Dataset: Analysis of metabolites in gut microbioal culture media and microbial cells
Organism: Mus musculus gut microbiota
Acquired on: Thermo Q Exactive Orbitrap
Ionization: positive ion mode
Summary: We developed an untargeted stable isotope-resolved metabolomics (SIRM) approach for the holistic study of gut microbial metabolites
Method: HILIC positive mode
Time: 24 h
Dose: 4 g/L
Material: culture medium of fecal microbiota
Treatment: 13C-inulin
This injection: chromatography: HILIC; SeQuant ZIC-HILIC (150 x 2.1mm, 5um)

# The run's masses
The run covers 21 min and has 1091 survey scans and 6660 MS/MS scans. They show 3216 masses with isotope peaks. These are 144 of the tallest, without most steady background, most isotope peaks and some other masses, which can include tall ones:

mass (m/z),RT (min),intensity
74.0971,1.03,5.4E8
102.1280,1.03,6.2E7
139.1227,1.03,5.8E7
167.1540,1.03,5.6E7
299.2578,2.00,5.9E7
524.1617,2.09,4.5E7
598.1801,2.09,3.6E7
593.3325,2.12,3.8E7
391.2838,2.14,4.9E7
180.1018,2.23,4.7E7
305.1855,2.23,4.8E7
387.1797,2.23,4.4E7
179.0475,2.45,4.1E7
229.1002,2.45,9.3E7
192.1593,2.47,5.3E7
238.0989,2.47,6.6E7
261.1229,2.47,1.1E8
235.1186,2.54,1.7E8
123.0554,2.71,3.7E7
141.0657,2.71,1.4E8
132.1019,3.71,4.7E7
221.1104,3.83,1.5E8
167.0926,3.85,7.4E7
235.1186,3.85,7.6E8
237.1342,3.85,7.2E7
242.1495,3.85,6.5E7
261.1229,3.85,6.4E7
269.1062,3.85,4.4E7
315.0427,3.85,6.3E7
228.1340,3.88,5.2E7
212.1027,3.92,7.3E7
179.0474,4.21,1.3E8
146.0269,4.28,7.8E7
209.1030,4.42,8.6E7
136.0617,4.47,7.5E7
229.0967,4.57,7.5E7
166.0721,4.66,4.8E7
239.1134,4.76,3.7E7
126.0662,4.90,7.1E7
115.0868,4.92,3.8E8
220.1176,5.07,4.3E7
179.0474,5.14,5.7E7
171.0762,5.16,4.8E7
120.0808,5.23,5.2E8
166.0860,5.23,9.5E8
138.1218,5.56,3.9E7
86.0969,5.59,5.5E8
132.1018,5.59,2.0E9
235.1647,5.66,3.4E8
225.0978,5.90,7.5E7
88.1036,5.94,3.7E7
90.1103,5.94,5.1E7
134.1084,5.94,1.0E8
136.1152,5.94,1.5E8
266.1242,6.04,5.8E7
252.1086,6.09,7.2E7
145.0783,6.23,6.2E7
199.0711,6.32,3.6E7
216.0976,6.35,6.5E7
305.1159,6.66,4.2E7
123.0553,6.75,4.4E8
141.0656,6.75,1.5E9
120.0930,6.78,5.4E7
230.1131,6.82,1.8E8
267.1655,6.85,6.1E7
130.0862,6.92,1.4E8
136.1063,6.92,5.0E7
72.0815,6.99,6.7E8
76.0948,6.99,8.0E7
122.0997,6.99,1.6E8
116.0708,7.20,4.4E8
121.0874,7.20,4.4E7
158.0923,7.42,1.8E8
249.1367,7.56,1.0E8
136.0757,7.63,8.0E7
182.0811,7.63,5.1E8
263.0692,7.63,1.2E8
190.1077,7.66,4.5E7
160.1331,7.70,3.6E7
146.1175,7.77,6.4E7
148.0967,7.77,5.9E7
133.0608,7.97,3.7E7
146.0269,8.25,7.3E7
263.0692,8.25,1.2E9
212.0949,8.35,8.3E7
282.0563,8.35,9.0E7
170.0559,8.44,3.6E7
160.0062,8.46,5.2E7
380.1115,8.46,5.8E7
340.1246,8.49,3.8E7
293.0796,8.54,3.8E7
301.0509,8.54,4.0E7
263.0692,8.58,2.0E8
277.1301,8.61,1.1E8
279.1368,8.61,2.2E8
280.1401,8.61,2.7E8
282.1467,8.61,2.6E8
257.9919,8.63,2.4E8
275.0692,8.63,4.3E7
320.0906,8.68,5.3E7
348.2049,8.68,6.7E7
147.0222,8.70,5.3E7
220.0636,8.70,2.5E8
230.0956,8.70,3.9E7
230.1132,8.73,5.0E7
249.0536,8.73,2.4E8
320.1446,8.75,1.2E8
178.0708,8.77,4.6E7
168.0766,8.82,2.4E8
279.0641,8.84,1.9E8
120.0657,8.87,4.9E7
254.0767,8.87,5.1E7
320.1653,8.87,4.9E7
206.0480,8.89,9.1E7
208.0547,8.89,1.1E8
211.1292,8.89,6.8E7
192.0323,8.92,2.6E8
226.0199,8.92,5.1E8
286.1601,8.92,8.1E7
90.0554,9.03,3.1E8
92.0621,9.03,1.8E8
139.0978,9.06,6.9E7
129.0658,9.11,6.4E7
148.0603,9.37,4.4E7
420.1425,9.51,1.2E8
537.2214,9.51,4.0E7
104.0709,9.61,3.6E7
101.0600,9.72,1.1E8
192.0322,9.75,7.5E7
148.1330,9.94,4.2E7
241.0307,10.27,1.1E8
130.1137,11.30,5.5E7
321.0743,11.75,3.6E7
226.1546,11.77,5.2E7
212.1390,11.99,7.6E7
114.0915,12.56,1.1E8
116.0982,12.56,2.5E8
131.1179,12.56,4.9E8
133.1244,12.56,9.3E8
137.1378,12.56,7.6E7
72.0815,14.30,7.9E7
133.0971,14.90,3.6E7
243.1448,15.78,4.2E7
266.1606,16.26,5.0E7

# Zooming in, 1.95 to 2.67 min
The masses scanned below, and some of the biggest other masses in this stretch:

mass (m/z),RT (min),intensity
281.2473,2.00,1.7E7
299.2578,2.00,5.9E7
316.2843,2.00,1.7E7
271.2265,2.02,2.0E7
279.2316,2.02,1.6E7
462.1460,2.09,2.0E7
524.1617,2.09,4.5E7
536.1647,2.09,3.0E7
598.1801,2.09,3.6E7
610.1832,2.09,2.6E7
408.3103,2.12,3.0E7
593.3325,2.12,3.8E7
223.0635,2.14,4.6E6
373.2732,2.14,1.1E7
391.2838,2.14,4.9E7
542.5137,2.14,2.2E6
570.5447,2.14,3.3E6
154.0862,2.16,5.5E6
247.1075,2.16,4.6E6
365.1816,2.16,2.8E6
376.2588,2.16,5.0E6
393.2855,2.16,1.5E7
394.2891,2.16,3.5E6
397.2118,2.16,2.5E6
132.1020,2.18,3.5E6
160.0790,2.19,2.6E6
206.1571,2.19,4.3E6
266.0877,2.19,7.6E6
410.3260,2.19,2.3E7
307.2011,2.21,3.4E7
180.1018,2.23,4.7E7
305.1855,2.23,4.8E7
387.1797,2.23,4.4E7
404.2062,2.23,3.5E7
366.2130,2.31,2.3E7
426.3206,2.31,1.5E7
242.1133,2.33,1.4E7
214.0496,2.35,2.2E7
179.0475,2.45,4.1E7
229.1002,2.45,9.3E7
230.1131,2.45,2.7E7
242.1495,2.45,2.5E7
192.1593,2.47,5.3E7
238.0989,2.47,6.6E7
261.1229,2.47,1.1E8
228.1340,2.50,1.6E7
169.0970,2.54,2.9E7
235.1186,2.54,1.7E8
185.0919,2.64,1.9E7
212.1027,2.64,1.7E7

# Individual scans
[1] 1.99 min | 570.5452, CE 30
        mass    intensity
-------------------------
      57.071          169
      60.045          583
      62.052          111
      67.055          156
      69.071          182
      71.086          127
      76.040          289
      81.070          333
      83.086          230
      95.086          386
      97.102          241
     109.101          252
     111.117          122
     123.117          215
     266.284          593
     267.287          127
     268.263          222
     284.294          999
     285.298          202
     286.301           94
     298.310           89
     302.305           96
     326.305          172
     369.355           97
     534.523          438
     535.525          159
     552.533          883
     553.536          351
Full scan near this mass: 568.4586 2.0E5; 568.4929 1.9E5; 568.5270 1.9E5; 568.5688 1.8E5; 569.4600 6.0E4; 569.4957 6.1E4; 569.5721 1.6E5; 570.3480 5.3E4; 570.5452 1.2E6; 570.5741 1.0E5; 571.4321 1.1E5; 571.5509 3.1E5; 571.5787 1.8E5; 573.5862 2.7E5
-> Likely formula C35H71NO4 ([M+H]+, ion C35H72NO4+). Confidence 0.98.

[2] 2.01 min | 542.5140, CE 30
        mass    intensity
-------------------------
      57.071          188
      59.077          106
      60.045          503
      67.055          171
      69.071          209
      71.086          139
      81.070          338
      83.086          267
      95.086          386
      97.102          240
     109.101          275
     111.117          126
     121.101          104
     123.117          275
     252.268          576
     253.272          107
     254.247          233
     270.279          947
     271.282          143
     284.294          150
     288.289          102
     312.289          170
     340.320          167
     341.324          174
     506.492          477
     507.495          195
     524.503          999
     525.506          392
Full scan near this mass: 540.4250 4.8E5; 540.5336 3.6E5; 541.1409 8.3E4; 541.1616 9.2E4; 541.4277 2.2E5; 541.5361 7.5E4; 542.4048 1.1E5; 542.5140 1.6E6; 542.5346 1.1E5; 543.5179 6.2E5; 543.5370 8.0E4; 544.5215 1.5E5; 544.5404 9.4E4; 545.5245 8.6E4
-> Likely formula C33H67NO4 ([M+H]+, ion C33H68NO4+). Confidence 0.95. Likely class: Sphingolipids.

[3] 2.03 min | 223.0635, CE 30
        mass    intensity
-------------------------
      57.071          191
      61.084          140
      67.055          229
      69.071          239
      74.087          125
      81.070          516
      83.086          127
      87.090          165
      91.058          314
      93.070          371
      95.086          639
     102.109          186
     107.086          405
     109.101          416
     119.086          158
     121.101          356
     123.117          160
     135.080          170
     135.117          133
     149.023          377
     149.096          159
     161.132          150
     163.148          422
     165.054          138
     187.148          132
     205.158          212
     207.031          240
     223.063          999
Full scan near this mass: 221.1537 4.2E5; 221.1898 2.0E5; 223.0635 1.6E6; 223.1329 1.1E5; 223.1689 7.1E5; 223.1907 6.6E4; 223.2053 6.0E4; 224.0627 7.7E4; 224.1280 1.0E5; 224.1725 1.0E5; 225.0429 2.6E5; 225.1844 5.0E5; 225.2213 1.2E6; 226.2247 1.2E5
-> Small ions: 135.080 C9H11O+, 107.086 C8H11+, 95.086 C7H11+, 93.070 C7H9+, 81.070 C6H9+.

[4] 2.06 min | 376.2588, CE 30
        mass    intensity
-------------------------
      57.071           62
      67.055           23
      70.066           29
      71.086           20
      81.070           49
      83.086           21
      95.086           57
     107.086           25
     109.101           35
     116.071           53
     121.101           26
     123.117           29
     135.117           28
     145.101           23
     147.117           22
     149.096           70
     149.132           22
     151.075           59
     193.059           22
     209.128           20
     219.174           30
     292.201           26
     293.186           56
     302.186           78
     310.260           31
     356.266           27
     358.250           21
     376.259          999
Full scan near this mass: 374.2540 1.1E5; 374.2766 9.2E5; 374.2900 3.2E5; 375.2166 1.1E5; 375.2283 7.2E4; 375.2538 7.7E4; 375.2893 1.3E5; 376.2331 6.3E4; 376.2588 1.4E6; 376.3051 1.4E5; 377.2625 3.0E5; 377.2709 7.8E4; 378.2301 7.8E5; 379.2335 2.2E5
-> Mass differences fit H2O to 358.250. Tentatively CC(C)(C)C(=O)Nc1cc(NC(=O)C(C)(C)C)cc(NC(=O)C(C)(C)C)c1 or a related isomer (C21H33N3O3, [M+H]+). This scan alone may not settle the call. Confidence 0.50.
Structure candidates for C21H33N3O3 [M+H]+, most likely first: CC(C)(C)C(=O)Nc1cc(NC(=O)C(C)(C)C)cc(NC(=O)C(C)(C)C)c1, p=31%; something else, p=69%

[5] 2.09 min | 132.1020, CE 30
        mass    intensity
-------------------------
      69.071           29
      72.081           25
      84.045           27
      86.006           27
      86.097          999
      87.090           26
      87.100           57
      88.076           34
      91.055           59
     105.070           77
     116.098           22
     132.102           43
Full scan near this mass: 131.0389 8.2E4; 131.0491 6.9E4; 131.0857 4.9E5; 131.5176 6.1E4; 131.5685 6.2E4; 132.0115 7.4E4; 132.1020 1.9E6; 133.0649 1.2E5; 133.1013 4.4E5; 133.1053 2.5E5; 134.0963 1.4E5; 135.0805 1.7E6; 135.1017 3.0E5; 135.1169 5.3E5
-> The ion is C6H14NO2+. May be an in-source fragment. Confidence 1.00.

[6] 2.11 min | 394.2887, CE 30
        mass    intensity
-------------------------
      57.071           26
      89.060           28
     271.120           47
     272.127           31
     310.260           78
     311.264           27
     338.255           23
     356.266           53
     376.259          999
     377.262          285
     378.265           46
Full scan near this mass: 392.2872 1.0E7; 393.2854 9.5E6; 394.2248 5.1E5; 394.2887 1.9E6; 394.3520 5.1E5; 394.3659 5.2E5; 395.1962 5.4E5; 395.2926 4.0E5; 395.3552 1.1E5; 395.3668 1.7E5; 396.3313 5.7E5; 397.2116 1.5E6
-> Tentatively CC(C)(C)C(=O)Nc1cc(NC(=O)C(C)(C)C)cc(NC(=O)C(C)(C)C)c1 (C21H33N3O3, [M+NH4]+). What was isolated is the M+1 isotope of that ion. Confidence 0.61.

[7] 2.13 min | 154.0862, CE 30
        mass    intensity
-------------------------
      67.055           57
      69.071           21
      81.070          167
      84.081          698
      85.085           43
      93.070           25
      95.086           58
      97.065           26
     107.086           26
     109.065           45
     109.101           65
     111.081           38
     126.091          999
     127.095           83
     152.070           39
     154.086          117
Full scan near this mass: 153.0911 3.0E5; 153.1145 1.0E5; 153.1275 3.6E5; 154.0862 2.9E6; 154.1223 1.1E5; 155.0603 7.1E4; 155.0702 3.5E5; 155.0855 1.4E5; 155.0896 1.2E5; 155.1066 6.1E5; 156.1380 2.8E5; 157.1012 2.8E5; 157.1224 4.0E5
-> The ion is C8H12NO2+. Confidence 1.00.

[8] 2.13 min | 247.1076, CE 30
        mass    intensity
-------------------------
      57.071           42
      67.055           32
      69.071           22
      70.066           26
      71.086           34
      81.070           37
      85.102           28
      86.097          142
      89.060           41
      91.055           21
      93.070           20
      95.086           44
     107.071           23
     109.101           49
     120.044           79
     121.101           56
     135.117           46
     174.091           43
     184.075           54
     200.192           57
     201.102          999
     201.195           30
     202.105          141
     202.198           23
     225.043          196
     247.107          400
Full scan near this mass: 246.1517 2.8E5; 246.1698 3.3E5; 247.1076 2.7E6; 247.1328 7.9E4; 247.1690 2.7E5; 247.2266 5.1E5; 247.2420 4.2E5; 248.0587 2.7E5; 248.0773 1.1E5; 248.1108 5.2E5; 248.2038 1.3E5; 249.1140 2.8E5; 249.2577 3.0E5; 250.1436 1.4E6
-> Likely formula C13H14N2O3 ([M+H]+, ion C13H15N2O3+). Confidence 0.93.

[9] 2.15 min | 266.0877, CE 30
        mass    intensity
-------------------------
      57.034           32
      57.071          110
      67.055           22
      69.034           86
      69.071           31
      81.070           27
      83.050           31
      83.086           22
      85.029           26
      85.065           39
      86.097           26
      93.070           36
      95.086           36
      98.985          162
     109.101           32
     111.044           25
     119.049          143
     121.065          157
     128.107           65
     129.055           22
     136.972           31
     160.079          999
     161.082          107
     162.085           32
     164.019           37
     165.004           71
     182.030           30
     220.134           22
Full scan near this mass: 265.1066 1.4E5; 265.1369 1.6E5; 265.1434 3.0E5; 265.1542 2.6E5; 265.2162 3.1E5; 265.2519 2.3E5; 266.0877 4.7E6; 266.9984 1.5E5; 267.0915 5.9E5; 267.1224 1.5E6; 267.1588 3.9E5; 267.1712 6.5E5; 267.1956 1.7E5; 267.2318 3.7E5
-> Likely formula C10H19NO3S2 ([M+H]+, ion C10H20NO3S2+). Confidence 0.71.

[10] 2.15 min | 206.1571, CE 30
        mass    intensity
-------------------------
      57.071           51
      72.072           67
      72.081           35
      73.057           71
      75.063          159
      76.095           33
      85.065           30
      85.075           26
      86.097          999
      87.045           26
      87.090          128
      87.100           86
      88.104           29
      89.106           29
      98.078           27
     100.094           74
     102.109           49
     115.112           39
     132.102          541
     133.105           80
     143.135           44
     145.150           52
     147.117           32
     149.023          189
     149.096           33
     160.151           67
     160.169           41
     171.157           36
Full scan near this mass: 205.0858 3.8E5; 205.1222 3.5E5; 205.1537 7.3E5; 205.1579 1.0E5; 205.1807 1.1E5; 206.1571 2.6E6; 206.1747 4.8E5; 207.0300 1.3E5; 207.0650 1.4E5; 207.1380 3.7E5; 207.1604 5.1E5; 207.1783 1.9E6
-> Small ions: 86.097 C5H12N+. Possible markers: 86.097 (leucine or isoleucine immonium).

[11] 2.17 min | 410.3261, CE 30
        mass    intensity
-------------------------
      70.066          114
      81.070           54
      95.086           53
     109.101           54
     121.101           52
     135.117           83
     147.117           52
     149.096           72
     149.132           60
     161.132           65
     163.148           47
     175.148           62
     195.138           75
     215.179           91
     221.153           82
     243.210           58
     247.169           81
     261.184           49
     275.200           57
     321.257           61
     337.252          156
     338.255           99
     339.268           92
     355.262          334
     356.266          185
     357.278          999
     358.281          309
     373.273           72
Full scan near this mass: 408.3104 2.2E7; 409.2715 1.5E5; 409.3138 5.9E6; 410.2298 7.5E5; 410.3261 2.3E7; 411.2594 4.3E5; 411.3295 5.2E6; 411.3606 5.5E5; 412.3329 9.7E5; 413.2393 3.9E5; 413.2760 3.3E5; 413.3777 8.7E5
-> [M+NH4]+ of C24H40O4; probably ChenoDeoxyCholic acid, CC(CCC(=O)O)C1CCC2C3C(O)CC4CC(O)CCC4(C)C3CCC12C or a near isomer. Confidence 0.81. Likely class: Steroids and steroid derivatives.

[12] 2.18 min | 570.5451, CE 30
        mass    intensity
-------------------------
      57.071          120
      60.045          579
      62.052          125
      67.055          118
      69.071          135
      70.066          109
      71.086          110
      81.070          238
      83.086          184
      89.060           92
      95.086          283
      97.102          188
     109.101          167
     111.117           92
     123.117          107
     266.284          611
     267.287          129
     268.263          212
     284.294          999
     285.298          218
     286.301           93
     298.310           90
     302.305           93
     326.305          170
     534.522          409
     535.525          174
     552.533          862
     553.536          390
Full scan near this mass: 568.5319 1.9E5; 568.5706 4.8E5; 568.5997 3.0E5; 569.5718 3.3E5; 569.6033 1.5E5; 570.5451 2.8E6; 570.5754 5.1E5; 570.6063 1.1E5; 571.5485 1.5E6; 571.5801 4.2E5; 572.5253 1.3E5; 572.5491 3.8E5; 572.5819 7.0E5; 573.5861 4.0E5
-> Likely formula C35H71NO4 ([M+H]+, ion C35H72NO4+). Confidence 0.98.

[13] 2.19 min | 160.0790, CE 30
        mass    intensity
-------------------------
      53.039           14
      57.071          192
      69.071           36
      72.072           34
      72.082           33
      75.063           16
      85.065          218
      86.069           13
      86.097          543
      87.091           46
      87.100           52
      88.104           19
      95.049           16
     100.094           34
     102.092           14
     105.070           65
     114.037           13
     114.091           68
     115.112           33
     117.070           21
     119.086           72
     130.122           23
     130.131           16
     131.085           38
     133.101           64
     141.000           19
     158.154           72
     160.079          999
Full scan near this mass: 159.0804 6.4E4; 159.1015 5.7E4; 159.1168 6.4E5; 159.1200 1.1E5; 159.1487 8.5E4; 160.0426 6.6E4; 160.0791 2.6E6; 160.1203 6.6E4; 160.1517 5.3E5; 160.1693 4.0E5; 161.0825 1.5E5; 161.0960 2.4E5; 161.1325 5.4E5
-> Appears at about the same time as scan 9, whose fragments include this mass, so it may be a piece formed before the scan. Going by this scan only: Tentative composition C7H14NOS+. Confidence 0.77.

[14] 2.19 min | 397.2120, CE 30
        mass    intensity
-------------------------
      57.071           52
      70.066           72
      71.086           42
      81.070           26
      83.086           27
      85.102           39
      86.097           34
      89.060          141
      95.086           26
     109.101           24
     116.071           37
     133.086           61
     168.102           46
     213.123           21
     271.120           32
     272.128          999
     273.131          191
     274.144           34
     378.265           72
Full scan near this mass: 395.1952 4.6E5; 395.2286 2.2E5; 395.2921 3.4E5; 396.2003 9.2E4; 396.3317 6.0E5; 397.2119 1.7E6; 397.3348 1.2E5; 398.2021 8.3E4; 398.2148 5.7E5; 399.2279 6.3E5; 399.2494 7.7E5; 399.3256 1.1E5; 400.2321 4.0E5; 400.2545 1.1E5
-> Small ions: 133.086 C6H13O3+, 89.060 C4H9O2+. Tentative formulas, best first: C23H29N2O4+, score 0.60. The first would be C23H28N2O4 as [M+H]+.

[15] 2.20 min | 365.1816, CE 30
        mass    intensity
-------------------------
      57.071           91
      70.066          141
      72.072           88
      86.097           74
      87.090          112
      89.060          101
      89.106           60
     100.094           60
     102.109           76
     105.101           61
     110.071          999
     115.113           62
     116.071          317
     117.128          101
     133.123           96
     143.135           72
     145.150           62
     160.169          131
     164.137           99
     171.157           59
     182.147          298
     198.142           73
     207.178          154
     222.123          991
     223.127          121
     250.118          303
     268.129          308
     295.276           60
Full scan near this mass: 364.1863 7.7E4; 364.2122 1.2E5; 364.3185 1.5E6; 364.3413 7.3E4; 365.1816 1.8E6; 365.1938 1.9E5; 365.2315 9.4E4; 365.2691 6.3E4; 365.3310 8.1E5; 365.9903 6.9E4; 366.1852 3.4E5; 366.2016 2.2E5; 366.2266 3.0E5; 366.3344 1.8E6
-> Likely formula C17H24N4O5 ([M+H]+, ion C17H25N4O5+). Confidence 0.87.

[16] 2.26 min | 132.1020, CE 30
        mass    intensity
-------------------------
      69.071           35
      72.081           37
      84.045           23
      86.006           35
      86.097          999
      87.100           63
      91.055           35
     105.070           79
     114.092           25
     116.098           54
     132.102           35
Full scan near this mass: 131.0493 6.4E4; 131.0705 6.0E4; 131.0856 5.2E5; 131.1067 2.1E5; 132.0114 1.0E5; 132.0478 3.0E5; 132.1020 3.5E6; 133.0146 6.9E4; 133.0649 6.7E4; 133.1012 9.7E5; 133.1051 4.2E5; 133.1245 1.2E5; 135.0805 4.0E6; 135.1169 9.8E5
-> Likely formula C6H13NO2 ([M+H]+, ion C6H14NO2+). Confidence 0.97.
Structure candidates for C6H13NO2 [M+H]+, most likely first: Leucine, CC(C)CC(N)C(=O)O, p=17%; Isoleucine, CCC(C)C(N)C(=O)O, p=5%; something else, p=78%

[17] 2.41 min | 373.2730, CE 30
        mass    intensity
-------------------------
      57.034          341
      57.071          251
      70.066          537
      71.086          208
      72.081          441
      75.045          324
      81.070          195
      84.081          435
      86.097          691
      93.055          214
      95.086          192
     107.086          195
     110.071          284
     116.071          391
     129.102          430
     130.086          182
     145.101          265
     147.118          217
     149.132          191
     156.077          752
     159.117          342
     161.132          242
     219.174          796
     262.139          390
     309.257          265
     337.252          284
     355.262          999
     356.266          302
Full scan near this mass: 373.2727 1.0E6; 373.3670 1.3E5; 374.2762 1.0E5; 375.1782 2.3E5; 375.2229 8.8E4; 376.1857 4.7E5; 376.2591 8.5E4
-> Mass differences fit H2O to 355.262, 2 H2O to 337.252, CH2O2 + H2O to 309.257. Small ions: 156.077 C6H10N3O2+, 86.097 C5H12N+, 84.081 C5H10N+, 72.081 C4H10N+, 70.066 C4H8N+. Possible markers: 86.097 (leucine or isoleucine immonium), 84.081 (lysine or pipecolate immonium), 70.066 (proline immonium).

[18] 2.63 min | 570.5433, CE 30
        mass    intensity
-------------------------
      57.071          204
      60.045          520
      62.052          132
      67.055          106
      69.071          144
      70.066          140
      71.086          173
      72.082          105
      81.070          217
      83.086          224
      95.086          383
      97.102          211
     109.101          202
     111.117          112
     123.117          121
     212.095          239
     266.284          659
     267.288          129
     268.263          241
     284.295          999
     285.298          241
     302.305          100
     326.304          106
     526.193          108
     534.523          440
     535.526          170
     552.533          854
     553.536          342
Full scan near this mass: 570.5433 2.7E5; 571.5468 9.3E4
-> Likely formula C35H71NO4 ([M+H]+, ion C35H72NO4+). Confidence 0.97.

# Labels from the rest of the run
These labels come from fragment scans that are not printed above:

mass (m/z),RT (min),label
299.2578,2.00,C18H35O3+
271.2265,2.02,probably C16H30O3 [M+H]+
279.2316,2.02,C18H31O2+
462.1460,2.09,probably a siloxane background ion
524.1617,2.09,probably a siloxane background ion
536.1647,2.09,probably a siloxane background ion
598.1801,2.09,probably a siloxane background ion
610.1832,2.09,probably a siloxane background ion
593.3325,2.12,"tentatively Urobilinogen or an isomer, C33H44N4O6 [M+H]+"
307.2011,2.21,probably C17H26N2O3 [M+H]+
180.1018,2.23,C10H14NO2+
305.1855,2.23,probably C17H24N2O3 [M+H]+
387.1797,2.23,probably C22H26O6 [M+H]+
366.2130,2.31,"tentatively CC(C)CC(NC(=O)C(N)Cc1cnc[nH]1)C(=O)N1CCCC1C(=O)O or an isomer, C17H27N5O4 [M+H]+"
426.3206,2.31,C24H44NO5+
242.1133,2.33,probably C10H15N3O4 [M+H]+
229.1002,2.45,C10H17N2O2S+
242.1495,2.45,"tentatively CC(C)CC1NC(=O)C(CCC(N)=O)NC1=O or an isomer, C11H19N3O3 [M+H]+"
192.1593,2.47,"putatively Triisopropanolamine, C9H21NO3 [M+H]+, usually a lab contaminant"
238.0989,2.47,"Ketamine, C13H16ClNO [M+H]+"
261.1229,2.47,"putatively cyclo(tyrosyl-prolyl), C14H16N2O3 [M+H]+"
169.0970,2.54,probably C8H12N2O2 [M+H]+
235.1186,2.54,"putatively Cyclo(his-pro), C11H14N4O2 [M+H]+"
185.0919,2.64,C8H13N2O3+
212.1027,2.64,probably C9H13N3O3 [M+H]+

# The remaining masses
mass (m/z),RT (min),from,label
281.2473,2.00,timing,probably [M+H-H2O]+ of the molecule that gives 299.2578 (C18H34O3)
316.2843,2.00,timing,probably [M+NH4]+ of the molecule that gives 299.2578 (C18H34O3)
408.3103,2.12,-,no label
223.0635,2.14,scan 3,no label
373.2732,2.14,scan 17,no label
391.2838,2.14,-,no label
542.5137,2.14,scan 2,probably C33H67NO4 [M+H]+
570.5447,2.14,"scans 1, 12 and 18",probably C35H71NO4 [M+H]+
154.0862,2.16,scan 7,C8H12NO2+
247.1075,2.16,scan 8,probably C13H14N2O3 [M+H]+
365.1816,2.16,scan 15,probably C17H24N4O5 [M+H]+
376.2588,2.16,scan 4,"tentatively CC(C)(C)C(=O)Nc1cc(NC(=O)C(C)(C)C)cc(NC(=O)C(C)(C)C)c1 or an isomer, C21H33N3O3 [M+H]+, usually a lab contaminant"
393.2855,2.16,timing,"probably [M+NH4]+ of the molecule that gives 376.2588 (C21H33N3O3), usually a lab contaminant"
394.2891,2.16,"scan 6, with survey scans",probably an isotope peak of 393.2855
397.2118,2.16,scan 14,no label
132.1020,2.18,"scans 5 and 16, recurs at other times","probably C6H13NO2 [M+H]+ (perhaps background, or a peak's tail)"
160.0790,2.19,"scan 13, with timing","C7H14NOS+, probably an in-source fragment of the molecule that gives 266.0877 (C10H19NO3S2)"
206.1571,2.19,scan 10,no label
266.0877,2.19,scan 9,probably C10H19NO3S2 [M+H]+
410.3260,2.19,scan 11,"likely ChenoDeoxyCholic acid or an isomer, C24H40O4 [M+NH4]+"
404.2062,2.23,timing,probably [M+NH4]+ of the molecule that gives 387.1797 (C22H26O6)
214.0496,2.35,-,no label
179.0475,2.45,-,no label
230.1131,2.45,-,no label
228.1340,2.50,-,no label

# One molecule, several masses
- At 2.00 min, 3 masses probably come from one molecule, C18H34O3: 299.2578 [M+H]+, 316.2843 [M+NH4]+ and 281.2473 [M+H-H2O]+.
- At 2.16 min, 2 masses probably come from one molecule, tentatively CC(C)(C)C(=O)Nc1cc(NC(=O)C(C)(C)C)cc(NC(=O)C(C)(C)C)c1 or an isomer (C21H33N3O3), usually a lab contaminant: 376.2588 [M+H]+ and 393.2855 [M+NH4]+.
- At 2.19 min, 2 masses probably come from one molecule, C10H19NO3S2: 266.0877 [M+H]+ and 160.0790 fragment.
- At 2.23 min, 2 masses probably come from one molecule, C22H26O6: 387.1797 [M+H]+ and 404.2062 [M+NH4]+.